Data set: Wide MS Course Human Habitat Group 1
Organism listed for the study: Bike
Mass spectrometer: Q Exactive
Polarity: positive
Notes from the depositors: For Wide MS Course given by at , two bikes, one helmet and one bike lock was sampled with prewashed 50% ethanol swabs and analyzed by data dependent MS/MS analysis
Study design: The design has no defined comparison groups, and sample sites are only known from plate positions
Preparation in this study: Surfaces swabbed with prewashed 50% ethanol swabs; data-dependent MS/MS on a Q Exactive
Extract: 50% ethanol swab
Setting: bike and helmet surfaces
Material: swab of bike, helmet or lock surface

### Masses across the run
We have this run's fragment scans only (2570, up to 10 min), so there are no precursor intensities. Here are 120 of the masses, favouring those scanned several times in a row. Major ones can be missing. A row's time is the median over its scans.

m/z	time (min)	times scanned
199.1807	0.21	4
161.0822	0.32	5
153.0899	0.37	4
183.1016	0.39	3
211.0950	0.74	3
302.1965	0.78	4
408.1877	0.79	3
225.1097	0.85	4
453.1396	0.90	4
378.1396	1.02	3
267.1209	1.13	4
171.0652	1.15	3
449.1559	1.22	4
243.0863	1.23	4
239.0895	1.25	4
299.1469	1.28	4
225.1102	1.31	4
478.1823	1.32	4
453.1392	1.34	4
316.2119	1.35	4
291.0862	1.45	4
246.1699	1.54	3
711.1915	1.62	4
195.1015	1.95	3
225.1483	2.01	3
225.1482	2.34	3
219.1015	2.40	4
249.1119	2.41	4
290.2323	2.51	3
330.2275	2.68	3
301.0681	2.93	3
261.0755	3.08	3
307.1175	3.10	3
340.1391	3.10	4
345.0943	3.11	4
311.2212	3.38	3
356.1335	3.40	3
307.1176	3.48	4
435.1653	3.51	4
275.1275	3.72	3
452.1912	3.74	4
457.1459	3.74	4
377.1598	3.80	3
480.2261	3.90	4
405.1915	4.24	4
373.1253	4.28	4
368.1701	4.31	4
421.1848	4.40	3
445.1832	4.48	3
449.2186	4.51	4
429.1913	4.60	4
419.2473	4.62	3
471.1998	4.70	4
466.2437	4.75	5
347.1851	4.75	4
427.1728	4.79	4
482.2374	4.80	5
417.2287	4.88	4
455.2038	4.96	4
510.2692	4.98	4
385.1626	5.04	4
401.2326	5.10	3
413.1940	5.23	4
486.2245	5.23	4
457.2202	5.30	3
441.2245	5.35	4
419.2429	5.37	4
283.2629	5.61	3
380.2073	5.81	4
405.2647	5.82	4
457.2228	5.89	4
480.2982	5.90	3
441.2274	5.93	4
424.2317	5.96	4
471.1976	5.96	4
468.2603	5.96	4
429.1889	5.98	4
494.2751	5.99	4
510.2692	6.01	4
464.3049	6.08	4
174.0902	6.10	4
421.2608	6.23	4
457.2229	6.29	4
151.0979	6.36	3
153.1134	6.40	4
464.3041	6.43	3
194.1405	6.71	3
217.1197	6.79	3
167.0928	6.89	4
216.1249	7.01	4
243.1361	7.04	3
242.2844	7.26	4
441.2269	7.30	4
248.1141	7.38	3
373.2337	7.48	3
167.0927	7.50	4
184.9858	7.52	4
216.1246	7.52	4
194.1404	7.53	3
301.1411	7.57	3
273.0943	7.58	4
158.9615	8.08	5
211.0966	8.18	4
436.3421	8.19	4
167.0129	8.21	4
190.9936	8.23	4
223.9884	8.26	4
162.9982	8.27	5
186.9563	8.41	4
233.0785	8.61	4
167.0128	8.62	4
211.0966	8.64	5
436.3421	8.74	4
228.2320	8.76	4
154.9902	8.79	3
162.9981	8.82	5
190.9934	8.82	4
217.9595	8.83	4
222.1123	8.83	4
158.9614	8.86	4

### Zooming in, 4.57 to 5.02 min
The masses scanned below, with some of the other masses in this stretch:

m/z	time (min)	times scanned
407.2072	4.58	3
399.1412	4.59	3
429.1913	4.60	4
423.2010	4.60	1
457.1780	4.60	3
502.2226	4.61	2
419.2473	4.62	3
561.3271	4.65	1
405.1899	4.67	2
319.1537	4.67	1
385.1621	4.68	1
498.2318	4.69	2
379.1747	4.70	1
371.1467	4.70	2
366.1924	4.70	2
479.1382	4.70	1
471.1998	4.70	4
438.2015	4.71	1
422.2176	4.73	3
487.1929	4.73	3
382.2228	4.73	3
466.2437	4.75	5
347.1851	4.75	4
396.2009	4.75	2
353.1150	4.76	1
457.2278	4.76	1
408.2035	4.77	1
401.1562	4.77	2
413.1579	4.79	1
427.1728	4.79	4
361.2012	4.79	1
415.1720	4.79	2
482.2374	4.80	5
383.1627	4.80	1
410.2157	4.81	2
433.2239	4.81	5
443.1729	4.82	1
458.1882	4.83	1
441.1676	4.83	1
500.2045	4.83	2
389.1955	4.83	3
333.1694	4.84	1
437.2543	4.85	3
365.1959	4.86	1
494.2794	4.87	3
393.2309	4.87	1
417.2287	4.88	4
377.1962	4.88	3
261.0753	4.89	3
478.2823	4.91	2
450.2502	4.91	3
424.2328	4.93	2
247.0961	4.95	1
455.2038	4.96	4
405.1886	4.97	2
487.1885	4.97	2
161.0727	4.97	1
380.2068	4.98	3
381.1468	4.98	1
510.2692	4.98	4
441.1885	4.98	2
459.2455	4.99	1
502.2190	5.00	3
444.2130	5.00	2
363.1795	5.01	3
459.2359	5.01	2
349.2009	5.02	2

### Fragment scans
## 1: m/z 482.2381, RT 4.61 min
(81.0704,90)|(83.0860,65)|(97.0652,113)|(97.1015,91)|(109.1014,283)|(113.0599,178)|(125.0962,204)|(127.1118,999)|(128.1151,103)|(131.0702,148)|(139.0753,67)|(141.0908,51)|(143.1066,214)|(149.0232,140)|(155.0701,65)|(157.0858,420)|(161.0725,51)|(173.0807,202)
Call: Best ion formula, uncertain: C24H36NO9+.
Peak formulas, by exact mass:
  173.0807 C8H13O4+
  157.0858 C8H13O3+
  155.0701 C8H11O3+
  143.1066 C8H15O2+
  141.0908 C8H13O2+
  139.0753 C8H11O2+
  131.0702 C6H11O3+
  127.1118 C8H15O+
  113.0599 C6H9O2+
  109.1014 C8H13+
  97.1015 C7H13+
  97.0652 C6H9O+
  83.0860 C6H11+
  81.0704 C6H9+

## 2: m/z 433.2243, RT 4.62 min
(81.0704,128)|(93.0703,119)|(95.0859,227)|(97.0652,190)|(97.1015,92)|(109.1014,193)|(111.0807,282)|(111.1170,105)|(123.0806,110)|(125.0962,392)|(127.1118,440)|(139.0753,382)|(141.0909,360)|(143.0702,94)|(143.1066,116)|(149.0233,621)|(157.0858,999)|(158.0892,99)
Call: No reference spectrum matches. No formula scored well. Low-mass fragments fit 157.0858 C8H13O3+, 143.1066 C8H15O2+, 143.0702 C7H11O3+, 141.0909 C8H13O2+, 127.1118 C8H15O+, 111.1170 C8H15+, 111.0807 C7H11O+, 109.1014 C8H13+, 97.1015 C7H13+, 97.0652 C6H9O+, 95.0859 C7H11+, 93.0703 C7H9+, 81.0704 C6H9+.

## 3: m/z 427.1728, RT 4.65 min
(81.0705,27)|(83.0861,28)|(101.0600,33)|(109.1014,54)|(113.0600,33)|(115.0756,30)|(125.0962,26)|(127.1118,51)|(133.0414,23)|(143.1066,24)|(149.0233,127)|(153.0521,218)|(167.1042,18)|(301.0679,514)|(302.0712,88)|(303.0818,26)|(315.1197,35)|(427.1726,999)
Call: Best ion formula, uncertain: C22H28NaO7+. Another ion of the same compound would help confirm this.
Peak formulas, by exact mass:
  427.1726 C22H28NaO7+ (precursor)
  315.1197 C16H20NaO5+
  301.0679 C14H14NaO6+
  153.0521 C6H10NaO3+
  143.1066 C8H15O2+
  127.1118 C8H15O+
  115.0756 C6H11O2+
  113.0600 C6H9O2+
  109.1014 C8H13+
  101.0600 C5H9O2+
  83.0861 C6H11+
  81.0705 C6H9+

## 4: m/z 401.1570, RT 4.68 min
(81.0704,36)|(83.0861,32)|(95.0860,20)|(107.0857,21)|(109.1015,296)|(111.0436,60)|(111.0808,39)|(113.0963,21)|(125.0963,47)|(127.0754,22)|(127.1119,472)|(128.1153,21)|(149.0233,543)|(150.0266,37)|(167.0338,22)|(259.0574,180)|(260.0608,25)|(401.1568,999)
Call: Ion C20H26NaO7+, likely [M+Na]+ of C20H26O7; structure open. Another ion of the same compound would help confirm this.
Peak formulas, by exact mass:
  401.1568 C20H26NaO7+ (precursor)
  259.0574 C12H12NaO5+
  167.0338 C8H7O4+
  127.1119 C8H15O+
  127.0754 C7H11O2+
  111.0808 C7H11O+
  111.0436 C6H7O2+
  109.1015 C8H13+
  83.0861 C6H11+
  81.0704 C6H9+

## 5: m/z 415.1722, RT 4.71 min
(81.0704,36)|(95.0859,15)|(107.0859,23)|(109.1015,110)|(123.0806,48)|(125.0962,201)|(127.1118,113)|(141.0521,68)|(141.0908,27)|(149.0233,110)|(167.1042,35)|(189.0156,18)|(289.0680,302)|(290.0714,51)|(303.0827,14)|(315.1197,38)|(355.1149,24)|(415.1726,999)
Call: Ion formula C21H28NaO7+; adduct and structure open. Another ion of the same compound would help confirm this.
Peak formulas, by exact mass:
  415.1726 C21H28NaO7+ (precursor)
  355.1149 C18H20NaO6+ (C3H8O lost)
  315.1197 C16H20NaO5+
  303.0827 C14H16NaO6+
  289.0680 C13H14NaO6+
  189.0156 C8H6NaO4+
  167.1042 C8H16NaO2+
  141.0908 C8H13O2+
  141.0521 C5H10NaO3+
  127.1118 C8H15O+
  109.1015 C8H13+
  107.0859 C8H11+
  95.0859 C7H11+
  81.0704 C6H9+

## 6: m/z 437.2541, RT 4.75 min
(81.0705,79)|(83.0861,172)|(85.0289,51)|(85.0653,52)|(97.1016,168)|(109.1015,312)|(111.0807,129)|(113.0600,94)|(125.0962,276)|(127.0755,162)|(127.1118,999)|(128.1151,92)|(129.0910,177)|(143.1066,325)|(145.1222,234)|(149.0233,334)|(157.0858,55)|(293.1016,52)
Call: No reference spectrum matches. Tentative formulas, best first: C24H37O7+ 0.62; C25H33N4O3+ 0.37. If right, neutral C24H36O7, [M+H]+. Assuming C24H37O7+: assigned product ions: 293.1016 C15H17O6+, 157.0858 C8H13O3+, 145.1222 C8H17O2+, 143.1066 C8H15O2+, 129.0910 C7H13O2+, 127.1118 C8H15O+, 127.0755 C7H11O2+, 113.0600 C6H9O2+, 111.0807 C7H11O+, 109.1015 C8H13+, 97.1016 C7H13+, 85.0653 C5H9O+, 85.0289 C4H5O2+, 83.0861 C6H11+, 81.0705 C6H9+.

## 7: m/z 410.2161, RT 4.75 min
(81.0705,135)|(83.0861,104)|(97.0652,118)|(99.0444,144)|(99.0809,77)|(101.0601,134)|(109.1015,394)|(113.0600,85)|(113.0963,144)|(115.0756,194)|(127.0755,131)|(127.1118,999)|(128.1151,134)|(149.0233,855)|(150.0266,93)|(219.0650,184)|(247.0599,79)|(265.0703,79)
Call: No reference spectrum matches. Tentative formulas, best first: C21H32NO7+ 0.43. Low-mass fragments fit 127.1118 C8H15O+, 127.0755 C7H11O2+, 115.0756 C6H11O2+, 113.0963 C7H13O+, 113.0600 C6H9O2+, 109.1015 C8H13+, 101.0601 C5H9O2+, 99.0809 C6H11O+, 99.0444 C5H7O2+, 97.0652 C6H9O+, 83.0861 C6H11+, 81.0705 C6H9+.

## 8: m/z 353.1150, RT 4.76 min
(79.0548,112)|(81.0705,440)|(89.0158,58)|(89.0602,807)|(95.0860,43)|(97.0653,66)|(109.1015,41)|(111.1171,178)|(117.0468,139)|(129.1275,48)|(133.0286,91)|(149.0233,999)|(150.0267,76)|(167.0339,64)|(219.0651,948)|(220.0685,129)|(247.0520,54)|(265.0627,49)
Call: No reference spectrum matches. Tentative formulas, best first: C17H22O6P+ 0.27. Low-mass fragments fit 111.1171 C8H15+, 97.0653 C6H9O+, 89.0602 C4H9O2+, 81.0705 C6H9+, 79.0548 C6H7+. Often a marker: 89.0602 (polyethylene glycol unit); isomers are possible.

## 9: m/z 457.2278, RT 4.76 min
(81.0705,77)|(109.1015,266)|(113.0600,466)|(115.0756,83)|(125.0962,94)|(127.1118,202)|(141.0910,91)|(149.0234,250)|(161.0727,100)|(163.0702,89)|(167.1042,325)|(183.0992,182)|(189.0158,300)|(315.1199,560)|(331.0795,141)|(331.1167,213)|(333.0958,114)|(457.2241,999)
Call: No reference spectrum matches. No formula scored well. Low-mass fragments fit 141.0910 C8H13O2+, 127.1118 C8H15O+, 115.0756 C6H11O2+, 113.0600 C6H9O2+, 109.1015 C8H13+, 81.0705 C6H9+.

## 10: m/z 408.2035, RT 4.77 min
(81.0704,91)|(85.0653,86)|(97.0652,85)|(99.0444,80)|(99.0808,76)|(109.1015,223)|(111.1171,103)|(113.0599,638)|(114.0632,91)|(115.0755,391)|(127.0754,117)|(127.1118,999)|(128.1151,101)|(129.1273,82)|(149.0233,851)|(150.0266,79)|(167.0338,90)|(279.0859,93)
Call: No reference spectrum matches. Tentative formulas, best first: C21H30NO7+ 0.24. Low-mass fragments fit 129.1273 C8H17O+, 127.1118 C8H15O+, 127.0754 C7H11O2+, 115.0755 C6H11O2+, 113.0599 C6H9O2+, 111.1171 C8H15+, 109.1015 C8H13+, 99.0808 C6H11O+, 99.0444 C5H7O2+, 97.0652 C6H9O+, 85.0653 C5H9O+, 81.0704 C6H9+.

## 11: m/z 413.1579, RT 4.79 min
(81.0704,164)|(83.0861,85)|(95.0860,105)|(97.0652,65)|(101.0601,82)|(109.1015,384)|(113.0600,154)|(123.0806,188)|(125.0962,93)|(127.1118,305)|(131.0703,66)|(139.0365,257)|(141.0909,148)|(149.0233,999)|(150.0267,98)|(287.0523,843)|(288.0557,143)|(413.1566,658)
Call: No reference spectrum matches. No formula scored well. Low-mass fragments fit 141.0909 C8H13O2+, 131.0703 C6H11O3+, 127.1118 C8H15O+, 113.0600 C6H9O2+, 109.1015 C8H13+, 101.0601 C5H9O2+, 97.0652 C6H9O+, 95.0860 C7H11+, 83.0861 C6H11+, 81.0704 C6H9+.

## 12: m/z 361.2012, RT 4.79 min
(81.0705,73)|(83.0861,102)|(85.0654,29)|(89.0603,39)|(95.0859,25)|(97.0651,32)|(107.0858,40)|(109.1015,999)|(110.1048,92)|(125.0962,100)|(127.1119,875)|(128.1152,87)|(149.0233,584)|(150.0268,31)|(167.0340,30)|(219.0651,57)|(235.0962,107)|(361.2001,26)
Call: Best ion formula, uncertain: C21H29O5+. The call may need more than this one scan.
Peak formulas, by exact mass:
  361.2001 C21H29O5+ (precursor)
  235.0962 C13H15O4+
  219.0651 C12H11O4+
  127.1119 C8H15O+
  109.1015 C8H13+
  107.0858 C8H11+
  83.0861 C6H11+
  81.0705 C6H9+

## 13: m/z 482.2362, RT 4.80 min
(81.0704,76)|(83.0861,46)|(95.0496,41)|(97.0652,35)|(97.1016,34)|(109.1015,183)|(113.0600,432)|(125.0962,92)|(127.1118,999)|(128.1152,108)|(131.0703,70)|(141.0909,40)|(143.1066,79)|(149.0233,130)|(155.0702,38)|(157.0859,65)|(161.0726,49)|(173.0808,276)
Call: Best ion formula, uncertain: C24H36NO9+.
Peak formulas, by exact mass:
  173.0808 C8H13O4+
  157.0859 C8H13O3+
  143.1066 C8H15O2+
  131.0703 C6H11O3+
  127.1118 C8H15O+
  113.0600 C6H9O2+
  109.1015 C8H13+
  95.0496 C6H7O+
  83.0861 C6H11+
  81.0704 C6H9+

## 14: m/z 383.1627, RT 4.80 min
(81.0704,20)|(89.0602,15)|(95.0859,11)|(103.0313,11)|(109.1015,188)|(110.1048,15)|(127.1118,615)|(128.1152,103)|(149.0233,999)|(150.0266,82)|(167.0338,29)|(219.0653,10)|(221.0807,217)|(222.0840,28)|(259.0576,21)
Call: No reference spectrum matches. Tentative formulas, best first: C18H27N2O5S+ 0.12. Low-mass fragments fit 127.1118 C8H15O+, 109.1015 C8H13+.

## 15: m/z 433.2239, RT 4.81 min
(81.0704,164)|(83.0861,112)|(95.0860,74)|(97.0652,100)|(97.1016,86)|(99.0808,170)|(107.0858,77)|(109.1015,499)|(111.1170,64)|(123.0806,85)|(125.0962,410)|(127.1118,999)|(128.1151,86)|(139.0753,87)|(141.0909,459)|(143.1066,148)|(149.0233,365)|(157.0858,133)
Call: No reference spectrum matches. Tentative formulas, best first: C24H33O7+ 0.21. Low-mass fragments fit 157.0858 C8H13O3+, 143.1066 C8H15O2+, 141.0909 C8H13O2+, 127.1118 C8H15O+, 111.1170 C8H15+, 109.1015 C8H13+, 107.0858 C8H11+, 99.0808 C6H11O+, 97.1016 C7H13+, 97.0652 C6H9O+, 95.0860 C7H11+, 83.0861 C6H11+, 81.0704 C6H9+.

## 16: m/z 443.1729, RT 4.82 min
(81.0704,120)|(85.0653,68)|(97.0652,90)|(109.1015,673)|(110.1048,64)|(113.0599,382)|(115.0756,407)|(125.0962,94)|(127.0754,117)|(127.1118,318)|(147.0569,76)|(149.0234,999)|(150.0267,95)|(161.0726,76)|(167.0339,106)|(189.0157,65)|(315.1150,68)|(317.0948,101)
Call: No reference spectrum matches. Tentative formulas, best first: C23H28N2O5P+ 0.60. If right, neutral C23H27N2O5P, [M+H]+. Assuming C23H28N2O5P+: fragments: 317.0948 C17H18O4P+, 315.1150 C18H20O3P+, 127.1118 C8H15O+, 127.0754 C7H11O2+, 115.0756 C6H11O2+, 113.0599 C6H9O2+, 109.1015 C8H13+, 97.0652 C6H9O+, 85.0653 C5H9O+, 81.0704 C6H9+.

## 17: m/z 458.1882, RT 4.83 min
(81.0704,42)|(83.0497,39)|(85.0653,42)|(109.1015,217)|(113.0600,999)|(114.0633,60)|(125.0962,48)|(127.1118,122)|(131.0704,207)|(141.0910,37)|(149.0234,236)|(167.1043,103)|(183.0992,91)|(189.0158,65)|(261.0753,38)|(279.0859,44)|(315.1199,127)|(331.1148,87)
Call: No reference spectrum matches. No formula scored well. Low-mass fragments fit 131.0704 C6H11O3+, 127.1118 C8H15O+, 113.0600 C6H9O2+, 109.1015 C8H13+.

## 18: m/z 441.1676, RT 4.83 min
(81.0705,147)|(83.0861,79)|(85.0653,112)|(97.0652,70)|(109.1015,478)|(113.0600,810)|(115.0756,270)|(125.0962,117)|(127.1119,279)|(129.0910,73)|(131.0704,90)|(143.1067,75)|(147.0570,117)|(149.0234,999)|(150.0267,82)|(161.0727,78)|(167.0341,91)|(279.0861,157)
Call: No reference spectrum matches. Tentative formulas, best first: C21H30O8P+ 0.72. If right, neutral C21H29O8P, [M+H]+. Assuming C21H30O8P+: peaks explained: 167.0341 C8H7O4+, 143.1067 C8H15O2+, 131.0704 C6H11O3+, 129.0910 C7H13O2+, 127.1119 C8H15O+, 115.0756 C6H11O2+, 113.0600 C6H9O2+, 109.1015 C8H13+, 97.0652 C6H9O+, 85.0653 C5H9O+, 83.0861 C6H11+, 81.0705 C6H9+.

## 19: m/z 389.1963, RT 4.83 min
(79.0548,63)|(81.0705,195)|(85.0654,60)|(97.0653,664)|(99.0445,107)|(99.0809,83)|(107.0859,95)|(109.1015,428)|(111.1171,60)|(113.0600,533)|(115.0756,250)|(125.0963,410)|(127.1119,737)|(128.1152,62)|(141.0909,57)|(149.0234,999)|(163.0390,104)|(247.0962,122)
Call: Best ion formula, uncertain: C22H29O6+. Another ion of the same compound would help confirm this.
Peak formulas, by exact mass:
  247.0962 C14H15O4+
  163.0390 C9H7O3+
  141.0909 C8H13O2+
  127.1119 C8H15O+
  115.0756 C6H11O2+
  113.0600 C6H9O2+
  111.1171 C8H15+
  109.1015 C8H13+
  107.0859 C8H11+
  99.0809 C6H11O+
  99.0445 C5H7O2+
  97.0653 C6H9O+
  85.0654 C5H9O+
  81.0705 C6H9+
  79.0548 C6H7+

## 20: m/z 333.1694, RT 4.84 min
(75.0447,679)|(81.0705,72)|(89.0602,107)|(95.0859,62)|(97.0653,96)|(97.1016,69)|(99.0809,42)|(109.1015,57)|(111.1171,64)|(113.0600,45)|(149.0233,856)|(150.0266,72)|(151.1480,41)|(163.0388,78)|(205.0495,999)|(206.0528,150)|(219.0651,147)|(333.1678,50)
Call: Best ion formula, uncertain: C19H25O5+.
Peak formulas, by exact mass:
  333.1678 C19H25O5+ (precursor)
  219.0651 C12H11O4+
  205.0495 C11H9O4+
  163.0388 C9H7O3+
  151.1480 C11H19+
  113.0600 C6H9O2+
  111.1171 C8H15+
  109.1015 C8H13+
  99.0809 C6H11O+
  97.1016 C7H13+
  97.0653 C6H9O+
  95.0859 C7H11+
  81.0705 C6H9+
  75.0447 C3H7O2+

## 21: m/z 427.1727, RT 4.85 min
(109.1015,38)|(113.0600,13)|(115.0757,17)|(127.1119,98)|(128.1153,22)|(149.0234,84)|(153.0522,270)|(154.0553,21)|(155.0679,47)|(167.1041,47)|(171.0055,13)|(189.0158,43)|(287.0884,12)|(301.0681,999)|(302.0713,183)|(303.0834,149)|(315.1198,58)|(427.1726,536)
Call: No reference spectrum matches. Tentative formulas, best first: C22H28NaO7+ 0.54. If right, neutral C22H28O7, [M+Na]+. Assuming C22H28NaO7+: assigned product ions: 315.1198 C16H20NaO5+, 303.0834 C14H16NaO6+, 301.0681 C14H14NaO6+, 189.0158 C8H6NaO4+, 167.1041 C8H16NaO2+, 155.0679 C6H12NaO3+, 153.0522 C6H10NaO3+, 127.1119 C8H15O+.

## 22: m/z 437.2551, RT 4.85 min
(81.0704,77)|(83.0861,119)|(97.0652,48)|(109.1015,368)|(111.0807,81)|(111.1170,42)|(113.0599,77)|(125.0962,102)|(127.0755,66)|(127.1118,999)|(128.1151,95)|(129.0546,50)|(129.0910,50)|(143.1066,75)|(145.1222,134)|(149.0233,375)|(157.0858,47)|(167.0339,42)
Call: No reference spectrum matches. Tentative formulas, best first: C25H33N4O3+ 0.47; C24H37O7+ 0.10. Low-mass fragments fit 145.1222 C8H17O2+, 143.1066 C8H15O2+, 129.0546 C6H9O3+, 127.1118 C8H15O+, 127.0755 C7H11O2+, 113.0599 C6H9O2+, 111.0807 C7H11O+, 109.1015 C8H13+, 83.0861 C6H11+, 81.0704 C6H9+.

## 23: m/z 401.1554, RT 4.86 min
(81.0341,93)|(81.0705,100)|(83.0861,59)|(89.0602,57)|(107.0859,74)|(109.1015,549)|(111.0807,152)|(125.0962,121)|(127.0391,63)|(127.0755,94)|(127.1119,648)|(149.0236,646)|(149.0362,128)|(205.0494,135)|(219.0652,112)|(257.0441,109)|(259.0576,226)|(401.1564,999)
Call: Ion C20H26NaO7+, likely [M+Na]+ of C20H26O7; structure open. Another ion of the same compound would help confirm this.
Peak formulas, by exact mass:
  401.1564 C20H26NaO7+ (precursor)
  259.0576 C12H12NaO5+
  219.0652 C12H11O4+
  205.0494 C11H9O4+
  127.1119 C8H15O+
  127.0755 C7H11O2+
  127.0391 C6H7O3+
  111.0807 C7H11O+
  109.1015 C8H13+
  107.0859 C8H11+
  89.0602 C4H9O2+
  83.0861 C6H11+
  81.0705 C6H9+
  81.0341 C5H5O+

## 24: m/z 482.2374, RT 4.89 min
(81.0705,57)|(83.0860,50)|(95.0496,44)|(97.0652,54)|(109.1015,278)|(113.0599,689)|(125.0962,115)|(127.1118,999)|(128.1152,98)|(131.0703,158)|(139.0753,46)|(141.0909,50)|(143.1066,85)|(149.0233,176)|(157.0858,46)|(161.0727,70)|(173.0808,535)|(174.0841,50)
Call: Best ion formula, uncertain: C24H36NO9+.
Peak formulas, by exact mass:
  173.0808 C8H13O4+
  157.0858 C8H13O3+
  143.1066 C8H15O2+
  141.0909 C8H13O2+
  139.0753 C8H11O2+
  131.0703 C6H11O3+
  127.1118 C8H15O+
  113.0599 C6H9O2+
  109.1015 C8H13+
  97.0652 C6H9O+
  95.0496 C6H7O+
  83.0860 C6H11+
  81.0705 C6H9+

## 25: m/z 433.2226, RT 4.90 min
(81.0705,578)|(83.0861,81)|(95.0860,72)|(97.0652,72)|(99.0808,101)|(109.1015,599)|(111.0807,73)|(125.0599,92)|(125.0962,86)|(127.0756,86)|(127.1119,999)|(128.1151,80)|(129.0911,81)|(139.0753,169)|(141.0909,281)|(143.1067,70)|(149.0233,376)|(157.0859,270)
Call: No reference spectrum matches. Tentative formulas, best first: C24H33O7+ 0.74. If right, neutral C24H32O7, [M+H]+. Assuming C24H33O7+: fragment formulas: 157.0859 C8H13O3+, 143.1067 C8H15O2+, 141.0909 C8H13O2+, 139.0753 C8H11O2+, 129.0911 C7H13O2+, 127.1119 C8H15O+, 127.0756 C7H11O2+, 125.0599 C7H9O2+, 111.0807 C7H11O+, 109.1015 C8H13+, 99.0808 C6H11O+, 97.0652 C6H9O+, 95.0860 C7H11+, 83.0861 C6H11+, 81.0705 C6H9+.

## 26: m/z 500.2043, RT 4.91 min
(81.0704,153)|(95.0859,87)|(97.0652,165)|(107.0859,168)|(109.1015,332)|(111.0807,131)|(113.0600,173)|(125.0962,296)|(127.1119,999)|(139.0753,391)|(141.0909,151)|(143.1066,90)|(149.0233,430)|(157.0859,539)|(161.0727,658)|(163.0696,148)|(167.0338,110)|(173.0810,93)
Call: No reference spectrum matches. Tentative formulas, best first: C23H35NO9P+ 0.23. Low-mass fragments fit 157.0859 C8H13O3+, 143.1066 C8H15O2+, 141.0909 C8H13O2+, 127.1119 C8H15O+, 113.0600 C6H9O2+, 111.0807 C7H11O+, 109.1015 C8H13+, 107.0859 C8H11+, 97.0652 C6H9O+, 95.0859 C7H11+, 81.0704 C6H9+.

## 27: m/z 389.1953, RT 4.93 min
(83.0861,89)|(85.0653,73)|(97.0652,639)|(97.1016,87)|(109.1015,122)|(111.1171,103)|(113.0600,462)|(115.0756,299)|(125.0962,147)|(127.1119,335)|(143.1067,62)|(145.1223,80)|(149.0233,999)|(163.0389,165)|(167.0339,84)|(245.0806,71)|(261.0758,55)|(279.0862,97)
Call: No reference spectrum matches. Tentative formulas, best first: C22H29O6+ 0.83. Assuming C22H29O6+: peaks explained: 279.0862 C14H15O6+, 261.0758 C14H13O5+, 245.0806 C14H13O4+, 167.0339 C8H7O4+, 163.0389 C9H7O3+, 145.1223 C8H17O2+, 143.1067 C8H15O2+, 127.1119 C8H15O+, 115.0756 C6H11O2+, 113.0600 C6H9O2+, 111.1171 C8H15+, 109.1015 C8H13+, 97.1016 C7H13+, 97.0652 C6H9O+, 85.0653 C5H9O+, 83.0861 C6H11+.

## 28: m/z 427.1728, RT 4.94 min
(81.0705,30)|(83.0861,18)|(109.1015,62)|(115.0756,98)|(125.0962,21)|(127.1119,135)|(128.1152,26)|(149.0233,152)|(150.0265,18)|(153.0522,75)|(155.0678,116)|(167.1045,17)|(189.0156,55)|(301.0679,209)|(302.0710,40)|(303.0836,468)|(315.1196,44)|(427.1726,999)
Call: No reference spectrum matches. Tentative formulas, best first: C22H28NaO7+ 0.16. Low-mass fragments fit 127.1119 C8H15O+, 115.0756 C6H11O2+, 109.1015 C8H13+, 81.0705 C6H9+.

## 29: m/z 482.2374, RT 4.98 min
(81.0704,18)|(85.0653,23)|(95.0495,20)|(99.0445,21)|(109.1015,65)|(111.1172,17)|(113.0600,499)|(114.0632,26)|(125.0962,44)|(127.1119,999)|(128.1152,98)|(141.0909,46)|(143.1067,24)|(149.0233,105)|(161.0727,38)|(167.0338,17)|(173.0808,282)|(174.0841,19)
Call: Best ion formula, uncertain: C24H36NO9+.
Peak formulas, by exact mass:
  173.0808 C8H13O4+
  141.0909 C8H13O2+
  127.1119 C8H15O+
  113.0600 C6H9O2+
  109.1015 C8H13+

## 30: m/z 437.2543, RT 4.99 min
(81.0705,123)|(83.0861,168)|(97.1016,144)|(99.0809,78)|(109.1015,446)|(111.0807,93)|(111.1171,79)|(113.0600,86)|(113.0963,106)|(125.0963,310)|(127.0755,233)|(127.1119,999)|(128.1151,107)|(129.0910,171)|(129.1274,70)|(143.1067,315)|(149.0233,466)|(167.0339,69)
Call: Ion C24H37O7+, likely [M+H]+ of C24H36O7; structure open. Another ion of the same compound would help confirm this.
Peak formulas, by exact mass:
  167.0339 C8H7O4+
  143.1067 C8H15O2+
  129.1274 C8H17O+
  129.0910 C7H13O2+
  127.1119 C8H15O+
  127.0755 C7H11O2+
  113.0963 C7H13O+
  113.0600 C6H9O2+
  111.1171 C8H15+
  111.0807 C7H11O+
  109.1015 C8H13+
  99.0809 C6H11O+
  97.1016 C7H13+
  83.0861 C6H11+
  81.0705 C6H9+

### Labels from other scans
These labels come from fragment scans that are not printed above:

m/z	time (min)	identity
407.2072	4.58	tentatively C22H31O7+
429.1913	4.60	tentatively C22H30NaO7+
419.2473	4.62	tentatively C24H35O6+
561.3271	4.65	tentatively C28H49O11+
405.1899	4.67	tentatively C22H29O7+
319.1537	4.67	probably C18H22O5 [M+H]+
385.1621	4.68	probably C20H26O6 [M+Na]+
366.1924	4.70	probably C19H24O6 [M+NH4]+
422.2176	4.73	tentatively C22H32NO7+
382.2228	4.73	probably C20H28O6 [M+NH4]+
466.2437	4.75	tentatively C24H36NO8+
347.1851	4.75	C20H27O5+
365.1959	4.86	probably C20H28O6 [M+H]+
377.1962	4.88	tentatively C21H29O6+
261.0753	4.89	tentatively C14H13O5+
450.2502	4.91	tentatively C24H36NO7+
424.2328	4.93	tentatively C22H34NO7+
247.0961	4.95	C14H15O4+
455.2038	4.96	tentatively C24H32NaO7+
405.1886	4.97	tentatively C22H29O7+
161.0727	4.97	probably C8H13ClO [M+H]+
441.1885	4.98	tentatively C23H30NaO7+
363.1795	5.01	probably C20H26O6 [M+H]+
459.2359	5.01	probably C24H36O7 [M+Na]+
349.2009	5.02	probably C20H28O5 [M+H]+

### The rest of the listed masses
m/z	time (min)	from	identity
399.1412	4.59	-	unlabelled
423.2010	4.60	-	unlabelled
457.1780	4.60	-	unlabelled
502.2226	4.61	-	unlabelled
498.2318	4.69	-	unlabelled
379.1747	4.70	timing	probably [M+H]+ of the molecule that gives 401.1562 (C20H26O7)
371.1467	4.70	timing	probably [M+Na]+ of the molecule that gives 366.1924 (C19H24O6)
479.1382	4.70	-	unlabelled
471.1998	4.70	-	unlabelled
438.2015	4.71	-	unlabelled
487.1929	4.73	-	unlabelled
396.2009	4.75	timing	probably [M+NH4]+ of the molecule that gives 401.1562 (C20H26O7)
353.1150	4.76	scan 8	unlabelled
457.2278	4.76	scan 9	unlabelled
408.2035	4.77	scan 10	unlabelled
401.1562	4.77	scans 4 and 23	probably C20H26O7 [M+Na]+
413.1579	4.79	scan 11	unlabelled
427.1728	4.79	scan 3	tentatively C22H28NaO7+
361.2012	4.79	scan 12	tentatively C21H29O5+
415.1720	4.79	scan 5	probably C21H28NaO7+
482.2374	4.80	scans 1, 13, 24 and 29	tentatively C24H36NO9+
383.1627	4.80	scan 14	unlabelled
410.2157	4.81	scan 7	unlabelled
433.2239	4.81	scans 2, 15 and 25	unlabelled
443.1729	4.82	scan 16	unlabelled
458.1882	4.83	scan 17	unlabelled
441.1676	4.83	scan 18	unlabelled
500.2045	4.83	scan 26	unlabelled
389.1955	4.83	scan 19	tentatively C22H29O6+
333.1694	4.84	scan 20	tentatively C19H25O5+
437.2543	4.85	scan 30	probably C24H36O7 [M+H]+
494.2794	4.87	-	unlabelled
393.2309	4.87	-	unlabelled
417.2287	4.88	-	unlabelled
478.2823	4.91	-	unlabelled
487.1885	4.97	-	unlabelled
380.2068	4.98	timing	probably [M+NH4]+ of the molecule that gives 363.1795 (C20H26O6)
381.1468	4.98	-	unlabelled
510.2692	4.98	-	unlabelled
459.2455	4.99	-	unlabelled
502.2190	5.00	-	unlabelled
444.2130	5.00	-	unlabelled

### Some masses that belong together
- At 4.70 min, 2 masses probably come from one molecule, C19H24O6: 366.1924 [M+NH4]+ and 371.1467 [M+Na]+.
- At 4.77 min, 3 masses probably come from one molecule, C20H26O7: 401.1562 [M+Na]+, 379.1747 [M+H]+ and 396.2009 [M+NH4]+.
- At 5.01 min, 2 masses probably come from one molecule, C20H26O6: 363.1795 [M+H]+ and 380.2068 [M+NH4]+.